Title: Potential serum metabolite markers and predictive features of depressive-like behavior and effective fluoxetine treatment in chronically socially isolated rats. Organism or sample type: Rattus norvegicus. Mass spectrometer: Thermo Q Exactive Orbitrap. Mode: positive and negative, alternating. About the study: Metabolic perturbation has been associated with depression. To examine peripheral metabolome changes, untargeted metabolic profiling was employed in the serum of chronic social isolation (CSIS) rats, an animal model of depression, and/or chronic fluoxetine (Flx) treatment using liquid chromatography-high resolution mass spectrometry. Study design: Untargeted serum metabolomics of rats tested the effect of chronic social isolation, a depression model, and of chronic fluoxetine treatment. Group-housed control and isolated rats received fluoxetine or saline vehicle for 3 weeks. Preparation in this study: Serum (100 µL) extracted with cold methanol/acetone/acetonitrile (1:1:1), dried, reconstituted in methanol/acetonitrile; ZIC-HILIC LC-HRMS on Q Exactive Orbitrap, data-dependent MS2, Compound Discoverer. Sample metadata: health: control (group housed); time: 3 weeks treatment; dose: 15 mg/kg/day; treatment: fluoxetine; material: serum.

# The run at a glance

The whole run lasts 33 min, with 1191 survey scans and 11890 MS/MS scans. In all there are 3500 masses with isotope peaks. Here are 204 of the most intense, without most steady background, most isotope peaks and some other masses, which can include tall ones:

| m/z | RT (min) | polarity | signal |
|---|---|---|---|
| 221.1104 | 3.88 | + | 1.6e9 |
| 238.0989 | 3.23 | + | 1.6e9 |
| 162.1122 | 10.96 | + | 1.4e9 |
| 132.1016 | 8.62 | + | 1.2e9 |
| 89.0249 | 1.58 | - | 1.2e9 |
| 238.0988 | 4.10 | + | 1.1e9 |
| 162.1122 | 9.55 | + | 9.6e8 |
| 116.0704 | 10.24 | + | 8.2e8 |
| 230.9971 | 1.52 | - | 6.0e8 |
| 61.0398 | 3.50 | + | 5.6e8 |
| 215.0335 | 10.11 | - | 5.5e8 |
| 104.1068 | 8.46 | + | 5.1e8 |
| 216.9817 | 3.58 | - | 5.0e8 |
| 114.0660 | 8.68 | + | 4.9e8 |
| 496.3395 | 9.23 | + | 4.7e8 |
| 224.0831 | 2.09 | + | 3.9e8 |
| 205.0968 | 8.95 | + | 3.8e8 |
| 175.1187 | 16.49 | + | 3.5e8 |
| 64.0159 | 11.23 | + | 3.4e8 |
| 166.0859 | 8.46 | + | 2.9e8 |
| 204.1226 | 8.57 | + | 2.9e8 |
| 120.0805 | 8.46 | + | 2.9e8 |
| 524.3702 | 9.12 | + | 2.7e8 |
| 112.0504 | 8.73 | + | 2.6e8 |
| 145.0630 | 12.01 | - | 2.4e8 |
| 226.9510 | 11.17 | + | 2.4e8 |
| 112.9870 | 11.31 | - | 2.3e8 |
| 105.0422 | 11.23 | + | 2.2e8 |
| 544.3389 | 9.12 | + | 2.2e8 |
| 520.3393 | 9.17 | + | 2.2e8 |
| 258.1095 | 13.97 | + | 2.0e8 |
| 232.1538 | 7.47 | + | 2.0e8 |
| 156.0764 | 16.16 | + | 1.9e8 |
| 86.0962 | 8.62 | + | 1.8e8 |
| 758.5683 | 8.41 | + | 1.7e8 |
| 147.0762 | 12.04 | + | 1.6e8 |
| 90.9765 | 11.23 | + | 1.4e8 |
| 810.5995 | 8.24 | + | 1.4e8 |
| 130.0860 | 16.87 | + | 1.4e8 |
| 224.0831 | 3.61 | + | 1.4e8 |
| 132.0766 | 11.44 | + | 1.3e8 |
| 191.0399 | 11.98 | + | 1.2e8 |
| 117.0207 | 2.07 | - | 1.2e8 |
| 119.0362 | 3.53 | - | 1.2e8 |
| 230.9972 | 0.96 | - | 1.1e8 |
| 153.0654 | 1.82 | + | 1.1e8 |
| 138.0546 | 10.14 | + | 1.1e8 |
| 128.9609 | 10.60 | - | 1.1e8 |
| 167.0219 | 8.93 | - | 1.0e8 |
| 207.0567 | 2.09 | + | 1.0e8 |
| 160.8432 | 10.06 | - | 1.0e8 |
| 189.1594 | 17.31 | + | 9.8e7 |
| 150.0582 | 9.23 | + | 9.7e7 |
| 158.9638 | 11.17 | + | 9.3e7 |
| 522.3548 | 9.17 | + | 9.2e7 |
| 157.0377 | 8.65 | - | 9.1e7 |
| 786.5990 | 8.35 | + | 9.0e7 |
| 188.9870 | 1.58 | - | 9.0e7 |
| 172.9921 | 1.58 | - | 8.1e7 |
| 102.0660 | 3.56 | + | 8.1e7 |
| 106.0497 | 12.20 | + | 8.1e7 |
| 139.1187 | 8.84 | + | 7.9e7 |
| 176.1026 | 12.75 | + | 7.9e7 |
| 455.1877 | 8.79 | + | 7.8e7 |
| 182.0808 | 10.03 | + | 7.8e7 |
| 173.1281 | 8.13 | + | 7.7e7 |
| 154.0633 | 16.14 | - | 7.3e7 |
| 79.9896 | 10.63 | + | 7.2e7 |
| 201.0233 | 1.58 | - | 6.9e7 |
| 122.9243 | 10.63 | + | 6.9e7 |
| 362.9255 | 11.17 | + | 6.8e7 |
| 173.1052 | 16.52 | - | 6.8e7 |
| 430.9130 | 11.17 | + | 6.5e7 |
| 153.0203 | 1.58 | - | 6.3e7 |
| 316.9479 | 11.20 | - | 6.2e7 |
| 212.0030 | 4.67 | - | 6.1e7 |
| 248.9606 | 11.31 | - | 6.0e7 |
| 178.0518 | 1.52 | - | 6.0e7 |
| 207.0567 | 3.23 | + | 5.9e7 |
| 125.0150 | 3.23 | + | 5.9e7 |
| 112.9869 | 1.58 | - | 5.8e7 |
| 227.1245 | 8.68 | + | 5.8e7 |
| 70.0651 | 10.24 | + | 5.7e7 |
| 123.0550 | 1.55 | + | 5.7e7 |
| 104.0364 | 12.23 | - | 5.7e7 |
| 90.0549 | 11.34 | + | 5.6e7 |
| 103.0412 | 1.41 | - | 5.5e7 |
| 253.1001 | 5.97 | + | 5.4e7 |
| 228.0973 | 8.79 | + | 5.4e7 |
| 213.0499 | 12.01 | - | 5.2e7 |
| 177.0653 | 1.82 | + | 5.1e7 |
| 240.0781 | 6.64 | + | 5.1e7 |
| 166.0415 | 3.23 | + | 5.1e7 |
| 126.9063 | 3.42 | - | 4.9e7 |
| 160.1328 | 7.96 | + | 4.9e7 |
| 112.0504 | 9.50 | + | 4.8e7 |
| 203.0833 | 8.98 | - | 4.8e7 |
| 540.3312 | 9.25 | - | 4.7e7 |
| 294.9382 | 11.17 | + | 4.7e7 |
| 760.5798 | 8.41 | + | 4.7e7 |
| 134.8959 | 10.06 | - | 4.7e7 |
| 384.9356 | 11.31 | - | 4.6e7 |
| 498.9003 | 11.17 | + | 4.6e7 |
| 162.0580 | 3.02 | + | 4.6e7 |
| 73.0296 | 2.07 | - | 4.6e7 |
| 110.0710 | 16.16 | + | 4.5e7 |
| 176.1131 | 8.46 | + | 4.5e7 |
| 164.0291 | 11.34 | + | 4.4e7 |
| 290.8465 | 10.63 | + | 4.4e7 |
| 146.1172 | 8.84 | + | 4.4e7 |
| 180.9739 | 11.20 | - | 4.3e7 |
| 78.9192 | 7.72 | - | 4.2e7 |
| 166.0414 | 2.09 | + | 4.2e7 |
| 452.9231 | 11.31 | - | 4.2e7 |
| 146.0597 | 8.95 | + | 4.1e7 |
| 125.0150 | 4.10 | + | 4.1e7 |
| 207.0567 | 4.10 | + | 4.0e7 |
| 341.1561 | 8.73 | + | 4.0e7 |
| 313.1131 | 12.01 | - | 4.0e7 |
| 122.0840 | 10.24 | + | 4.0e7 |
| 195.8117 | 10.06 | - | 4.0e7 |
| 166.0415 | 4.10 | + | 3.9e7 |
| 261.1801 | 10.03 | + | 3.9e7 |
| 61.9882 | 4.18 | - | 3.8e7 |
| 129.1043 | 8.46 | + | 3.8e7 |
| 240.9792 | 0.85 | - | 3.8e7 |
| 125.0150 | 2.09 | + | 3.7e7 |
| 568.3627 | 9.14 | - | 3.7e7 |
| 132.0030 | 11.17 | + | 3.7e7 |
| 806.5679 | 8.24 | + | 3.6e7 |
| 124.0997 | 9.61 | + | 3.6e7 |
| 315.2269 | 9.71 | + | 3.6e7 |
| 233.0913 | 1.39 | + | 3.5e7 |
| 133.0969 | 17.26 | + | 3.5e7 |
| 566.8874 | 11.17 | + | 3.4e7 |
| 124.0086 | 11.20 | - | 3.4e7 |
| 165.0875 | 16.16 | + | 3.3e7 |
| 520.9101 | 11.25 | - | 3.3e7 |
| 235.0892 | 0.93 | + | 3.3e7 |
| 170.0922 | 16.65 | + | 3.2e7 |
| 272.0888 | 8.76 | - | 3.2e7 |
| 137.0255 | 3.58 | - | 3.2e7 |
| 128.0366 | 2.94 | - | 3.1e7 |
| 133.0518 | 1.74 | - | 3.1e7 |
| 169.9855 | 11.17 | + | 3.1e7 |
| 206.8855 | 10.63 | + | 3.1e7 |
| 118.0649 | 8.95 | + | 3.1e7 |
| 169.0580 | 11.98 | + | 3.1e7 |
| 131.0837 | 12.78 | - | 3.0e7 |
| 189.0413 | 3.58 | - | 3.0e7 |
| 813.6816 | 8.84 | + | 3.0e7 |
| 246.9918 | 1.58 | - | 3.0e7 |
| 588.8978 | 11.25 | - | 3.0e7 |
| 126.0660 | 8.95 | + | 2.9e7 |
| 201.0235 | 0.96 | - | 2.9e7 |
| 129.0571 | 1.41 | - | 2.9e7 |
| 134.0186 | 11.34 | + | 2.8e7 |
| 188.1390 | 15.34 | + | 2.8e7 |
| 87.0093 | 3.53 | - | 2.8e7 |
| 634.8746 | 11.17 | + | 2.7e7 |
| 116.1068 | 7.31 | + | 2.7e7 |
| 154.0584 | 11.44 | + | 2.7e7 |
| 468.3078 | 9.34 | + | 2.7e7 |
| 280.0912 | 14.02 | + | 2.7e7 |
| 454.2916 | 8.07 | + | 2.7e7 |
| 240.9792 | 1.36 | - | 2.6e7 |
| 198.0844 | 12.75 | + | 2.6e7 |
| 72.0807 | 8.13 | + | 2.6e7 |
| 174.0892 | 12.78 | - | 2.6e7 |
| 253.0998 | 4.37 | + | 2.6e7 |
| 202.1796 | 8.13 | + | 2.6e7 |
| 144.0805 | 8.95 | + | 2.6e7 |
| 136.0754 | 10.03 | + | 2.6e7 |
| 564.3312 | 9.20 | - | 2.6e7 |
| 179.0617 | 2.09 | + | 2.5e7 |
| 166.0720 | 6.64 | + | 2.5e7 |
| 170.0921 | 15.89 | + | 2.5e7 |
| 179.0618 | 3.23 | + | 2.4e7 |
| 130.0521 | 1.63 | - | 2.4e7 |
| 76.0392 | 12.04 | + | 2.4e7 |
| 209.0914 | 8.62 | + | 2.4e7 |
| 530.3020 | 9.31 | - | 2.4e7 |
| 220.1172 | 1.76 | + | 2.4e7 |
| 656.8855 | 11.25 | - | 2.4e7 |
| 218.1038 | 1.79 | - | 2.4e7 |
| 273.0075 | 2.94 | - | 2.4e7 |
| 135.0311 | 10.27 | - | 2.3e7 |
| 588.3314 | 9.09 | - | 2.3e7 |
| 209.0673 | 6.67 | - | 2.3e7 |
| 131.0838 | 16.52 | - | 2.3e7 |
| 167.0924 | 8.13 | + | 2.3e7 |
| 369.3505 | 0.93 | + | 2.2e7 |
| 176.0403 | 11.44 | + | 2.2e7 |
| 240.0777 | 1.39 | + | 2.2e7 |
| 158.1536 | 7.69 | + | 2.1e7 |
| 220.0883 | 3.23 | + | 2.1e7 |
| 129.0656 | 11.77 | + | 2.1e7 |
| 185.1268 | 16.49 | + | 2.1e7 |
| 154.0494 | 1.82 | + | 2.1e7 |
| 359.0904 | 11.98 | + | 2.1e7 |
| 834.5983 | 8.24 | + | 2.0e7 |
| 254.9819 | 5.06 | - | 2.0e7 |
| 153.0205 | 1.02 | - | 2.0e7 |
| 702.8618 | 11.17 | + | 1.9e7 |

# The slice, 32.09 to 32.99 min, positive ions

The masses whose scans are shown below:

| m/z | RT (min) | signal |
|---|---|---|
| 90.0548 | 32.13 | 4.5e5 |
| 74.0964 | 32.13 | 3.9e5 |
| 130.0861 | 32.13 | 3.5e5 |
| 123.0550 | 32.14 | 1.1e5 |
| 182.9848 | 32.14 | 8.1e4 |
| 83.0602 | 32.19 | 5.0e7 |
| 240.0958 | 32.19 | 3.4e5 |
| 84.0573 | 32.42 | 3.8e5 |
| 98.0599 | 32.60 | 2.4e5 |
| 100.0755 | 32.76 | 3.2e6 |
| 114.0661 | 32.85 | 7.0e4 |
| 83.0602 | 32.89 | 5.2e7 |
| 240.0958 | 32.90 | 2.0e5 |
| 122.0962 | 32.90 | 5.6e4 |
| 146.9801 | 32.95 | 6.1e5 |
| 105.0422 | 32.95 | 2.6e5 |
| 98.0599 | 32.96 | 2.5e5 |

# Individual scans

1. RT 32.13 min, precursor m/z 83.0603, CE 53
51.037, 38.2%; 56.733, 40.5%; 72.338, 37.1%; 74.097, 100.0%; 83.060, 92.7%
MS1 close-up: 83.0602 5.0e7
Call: Best ion formula, uncertain: C4H7N2+. A better scan would help confirm this. Much of the strong signal is not assigned to this ion.

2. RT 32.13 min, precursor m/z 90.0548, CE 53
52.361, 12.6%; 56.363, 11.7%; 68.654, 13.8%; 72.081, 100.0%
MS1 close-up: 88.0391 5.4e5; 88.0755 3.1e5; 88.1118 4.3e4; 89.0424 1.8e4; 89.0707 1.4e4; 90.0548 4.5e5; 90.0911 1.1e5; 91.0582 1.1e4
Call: The ion is C3H8NO2+. A better scan would help confirm this. Much of the strong signal is not assigned to this ion.

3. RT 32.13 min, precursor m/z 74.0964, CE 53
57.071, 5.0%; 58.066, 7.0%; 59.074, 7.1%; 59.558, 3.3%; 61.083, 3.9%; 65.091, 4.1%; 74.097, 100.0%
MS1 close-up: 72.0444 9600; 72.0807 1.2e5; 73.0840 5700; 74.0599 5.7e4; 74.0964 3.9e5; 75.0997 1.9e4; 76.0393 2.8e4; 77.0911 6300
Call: C4H12N+; most likely C4H11N as [M+H]+. No structure assigned. Estimated probability 0.77. Likely class: Organonitrogen compounds.
Peak formulas, by exact mass: 57.071 = C4H9+ | 58.066 = C3H8N+ | 74.097 = C4H12N+ precursor

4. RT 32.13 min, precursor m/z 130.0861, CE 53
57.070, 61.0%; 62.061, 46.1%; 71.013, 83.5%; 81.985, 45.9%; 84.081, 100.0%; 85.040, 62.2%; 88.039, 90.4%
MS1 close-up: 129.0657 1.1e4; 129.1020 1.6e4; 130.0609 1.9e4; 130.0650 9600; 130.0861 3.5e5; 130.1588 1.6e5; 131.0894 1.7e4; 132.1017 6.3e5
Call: C6H12NO2+; most likely C6H11NO2 as [M+H]+. No structure assigned. Estimated probability 0.71.
Peak formulas, by exact mass: 57.070 = C4H9+ | 62.061 = C2H8NO+ | 71.013 = C3H3O2+ | 84.081 = C5H10N+ | 88.039 = C3H6NO2+
Ranked candidates for C6H11NO2 [M+H]+: 0.10 Pipecolic acid, O=C(O)C1CCCCN1 | 0.03 2-imino-4-methylpentanoic acid, CC(C)CC(=N)C(=O)O | 0.87 other

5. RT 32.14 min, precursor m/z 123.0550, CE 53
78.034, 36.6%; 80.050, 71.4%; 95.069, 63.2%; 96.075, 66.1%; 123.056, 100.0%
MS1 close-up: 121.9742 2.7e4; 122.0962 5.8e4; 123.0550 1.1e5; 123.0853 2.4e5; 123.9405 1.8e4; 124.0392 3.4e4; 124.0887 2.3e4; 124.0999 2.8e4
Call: C6H7N2O+; most likely C6H6N2O as [M+H]+. No structure assigned. The spectrum may be mixed.

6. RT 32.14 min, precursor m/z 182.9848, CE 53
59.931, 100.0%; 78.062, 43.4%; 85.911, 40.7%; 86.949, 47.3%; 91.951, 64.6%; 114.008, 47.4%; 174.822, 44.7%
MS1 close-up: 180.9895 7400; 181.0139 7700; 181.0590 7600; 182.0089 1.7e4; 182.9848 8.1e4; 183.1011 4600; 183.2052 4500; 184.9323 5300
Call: Likely inorganic or metal-containing ion. Estimated probability 0.65.

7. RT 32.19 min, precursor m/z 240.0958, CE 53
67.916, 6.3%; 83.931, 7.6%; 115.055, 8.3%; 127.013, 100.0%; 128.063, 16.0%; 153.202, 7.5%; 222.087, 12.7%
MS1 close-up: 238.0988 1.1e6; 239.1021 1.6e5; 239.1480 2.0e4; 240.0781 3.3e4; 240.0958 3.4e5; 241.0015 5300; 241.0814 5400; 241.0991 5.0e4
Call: The ion is C13H17ClNO+. The selected precursor is its M+2 isotope peak.

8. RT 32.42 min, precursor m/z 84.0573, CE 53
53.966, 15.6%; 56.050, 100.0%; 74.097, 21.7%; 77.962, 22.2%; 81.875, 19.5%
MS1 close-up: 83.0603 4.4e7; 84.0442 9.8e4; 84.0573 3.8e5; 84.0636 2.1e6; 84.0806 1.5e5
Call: Formula: undetermined. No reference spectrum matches. The spectrum may be mixed.

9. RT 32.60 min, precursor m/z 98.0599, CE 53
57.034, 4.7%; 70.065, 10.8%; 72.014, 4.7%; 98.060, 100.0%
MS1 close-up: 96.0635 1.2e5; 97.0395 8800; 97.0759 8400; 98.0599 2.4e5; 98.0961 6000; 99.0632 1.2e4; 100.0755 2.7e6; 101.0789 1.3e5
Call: The ion is C5H8NO+. Estimated probability 0.97.
Peak formulas, by exact mass: 57.034 = C3H5O+ | 70.065 = C4H8N+ | 98.060 = C5H8NO+ precursor

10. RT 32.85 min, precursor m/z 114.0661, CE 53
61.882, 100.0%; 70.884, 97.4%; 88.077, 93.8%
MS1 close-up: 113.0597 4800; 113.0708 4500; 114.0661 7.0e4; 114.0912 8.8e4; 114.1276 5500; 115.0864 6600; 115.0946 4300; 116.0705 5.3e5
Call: Best ion formula, uncertain: C4H8N3O+. A better scan would help confirm this. The spectrum may be mixed.

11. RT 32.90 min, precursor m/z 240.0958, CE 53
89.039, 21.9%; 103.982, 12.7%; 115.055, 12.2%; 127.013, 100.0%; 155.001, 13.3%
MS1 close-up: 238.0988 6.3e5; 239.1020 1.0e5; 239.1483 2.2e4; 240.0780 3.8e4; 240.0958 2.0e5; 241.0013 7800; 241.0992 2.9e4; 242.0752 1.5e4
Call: The ion is C13H17ClNO+. The selected precursor is its M+2 isotope peak.

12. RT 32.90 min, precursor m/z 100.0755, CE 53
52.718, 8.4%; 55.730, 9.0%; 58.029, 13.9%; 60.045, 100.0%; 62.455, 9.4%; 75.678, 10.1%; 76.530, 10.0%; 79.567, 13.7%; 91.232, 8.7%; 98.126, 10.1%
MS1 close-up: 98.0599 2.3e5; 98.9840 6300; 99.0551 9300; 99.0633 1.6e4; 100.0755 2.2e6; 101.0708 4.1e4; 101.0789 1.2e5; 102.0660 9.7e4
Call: The ion is C5H10NO+. Estimated probability 0.98.
Peak formulas, by exact mass: 58.029 = C2H4NO+ | 60.045 = C2H6NO+
Ranked candidates for C5H9NO [M+H]+: 0.12 alpha-Valerolactam, CCCC1NC1=O | 0.05 3-propan-2-ylaziridin-2-one, CC(C)C1NC1=O | 0.03 2-oxabicyclo[2.1.0]pentan-5-ylmethanamine, NCC1C2COC12 | 0.80 other

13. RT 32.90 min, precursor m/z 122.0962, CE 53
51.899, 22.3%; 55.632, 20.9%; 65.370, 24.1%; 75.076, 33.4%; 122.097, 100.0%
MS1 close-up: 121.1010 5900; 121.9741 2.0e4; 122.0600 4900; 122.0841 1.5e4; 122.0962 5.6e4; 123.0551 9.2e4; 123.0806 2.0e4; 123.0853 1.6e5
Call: Best ion formula, uncertain: C8H12N+. A better scan would help confirm this. Much of the strong signal is not assigned to this ion.

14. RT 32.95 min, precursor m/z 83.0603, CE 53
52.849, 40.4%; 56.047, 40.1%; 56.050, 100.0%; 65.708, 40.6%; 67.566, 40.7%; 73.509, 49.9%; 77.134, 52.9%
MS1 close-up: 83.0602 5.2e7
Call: The ion is C4H7N2+. A better scan would help confirm this. Much of the strong signal is not assigned to this ion.

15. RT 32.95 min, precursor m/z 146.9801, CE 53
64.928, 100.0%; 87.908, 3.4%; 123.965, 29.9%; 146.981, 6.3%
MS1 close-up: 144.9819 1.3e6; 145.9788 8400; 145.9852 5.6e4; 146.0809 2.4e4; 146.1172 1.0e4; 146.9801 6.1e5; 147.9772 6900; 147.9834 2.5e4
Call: Likely inorganic or metal-containing ion. A better scan would help confirm this. Estimated probability 0.78.

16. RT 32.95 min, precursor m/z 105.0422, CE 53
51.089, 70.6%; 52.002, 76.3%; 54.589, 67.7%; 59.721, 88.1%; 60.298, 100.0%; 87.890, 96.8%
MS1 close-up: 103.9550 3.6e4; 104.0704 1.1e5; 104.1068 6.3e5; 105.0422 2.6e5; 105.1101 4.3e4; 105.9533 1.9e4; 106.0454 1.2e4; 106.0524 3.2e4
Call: The ion is C4H6N2Na+. Another ion of the same compound would help confirm this. Much of the strong signal is not assigned to this ion.

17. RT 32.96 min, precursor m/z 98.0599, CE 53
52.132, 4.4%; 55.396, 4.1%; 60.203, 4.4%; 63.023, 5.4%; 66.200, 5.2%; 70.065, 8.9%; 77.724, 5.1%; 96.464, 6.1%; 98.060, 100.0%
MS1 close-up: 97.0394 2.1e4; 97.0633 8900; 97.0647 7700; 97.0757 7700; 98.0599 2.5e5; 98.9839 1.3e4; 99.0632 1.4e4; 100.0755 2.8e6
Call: Best ion formula, uncertain: C5H8NO+. A better scan would help confirm this.

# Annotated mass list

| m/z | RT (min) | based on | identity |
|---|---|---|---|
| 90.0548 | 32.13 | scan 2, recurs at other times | probably C3H8NO2+ (the spectrum may be mixed) (perhaps background, or a peak's tail) |
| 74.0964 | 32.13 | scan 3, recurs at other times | probably C4H11N [M+H]+ (perhaps background, or a peak's tail) |
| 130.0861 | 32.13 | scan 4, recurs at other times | probably C6H11NO2 [M+H]+ (perhaps background, or a peak's tail) |
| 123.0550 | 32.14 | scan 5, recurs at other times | probably C6H6N2O [M+H]+ (the spectrum may be mixed) (perhaps background, or a peak's tail) |
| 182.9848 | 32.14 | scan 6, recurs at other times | probably an inorganic or metal-containing ion (perhaps background, or a peak's tail) |
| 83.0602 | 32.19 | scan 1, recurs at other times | tentatively C4H7N2+ (the spectrum may be mixed) (perhaps background, or a peak's tail) |
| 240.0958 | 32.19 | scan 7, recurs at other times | perhaps an isotope peak of C13H17ClNO+ (perhaps background, or a peak's tail) |
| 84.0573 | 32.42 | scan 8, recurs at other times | not assigned (perhaps background, or a peak's tail) |
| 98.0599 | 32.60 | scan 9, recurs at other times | C5H8NO+ (perhaps background, or a peak's tail) |
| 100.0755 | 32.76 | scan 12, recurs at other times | C5H10NO+ (perhaps background, or a peak's tail) |
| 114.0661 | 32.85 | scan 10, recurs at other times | tentatively C4H8N3O+ (the spectrum may be mixed) (perhaps background, or a peak's tail) |
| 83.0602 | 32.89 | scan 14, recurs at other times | probably C4H7N2+ (the spectrum may be mixed) (perhaps background, or a peak's tail) |
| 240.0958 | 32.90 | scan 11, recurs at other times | perhaps an isotope peak of C13H17ClNO+ (perhaps background, or a peak's tail) |
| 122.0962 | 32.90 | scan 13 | tentatively C8H12N+ (the spectrum may be mixed) |
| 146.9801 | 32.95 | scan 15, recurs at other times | probably an inorganic or metal-containing ion (perhaps background, or a peak's tail) |
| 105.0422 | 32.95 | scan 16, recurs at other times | probably C4H6N2Na+ (the spectrum may be mixed) (perhaps background, or a peak's tail) |
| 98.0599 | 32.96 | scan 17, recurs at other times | tentatively C5H8NO+ (perhaps background, or a peak's tail) |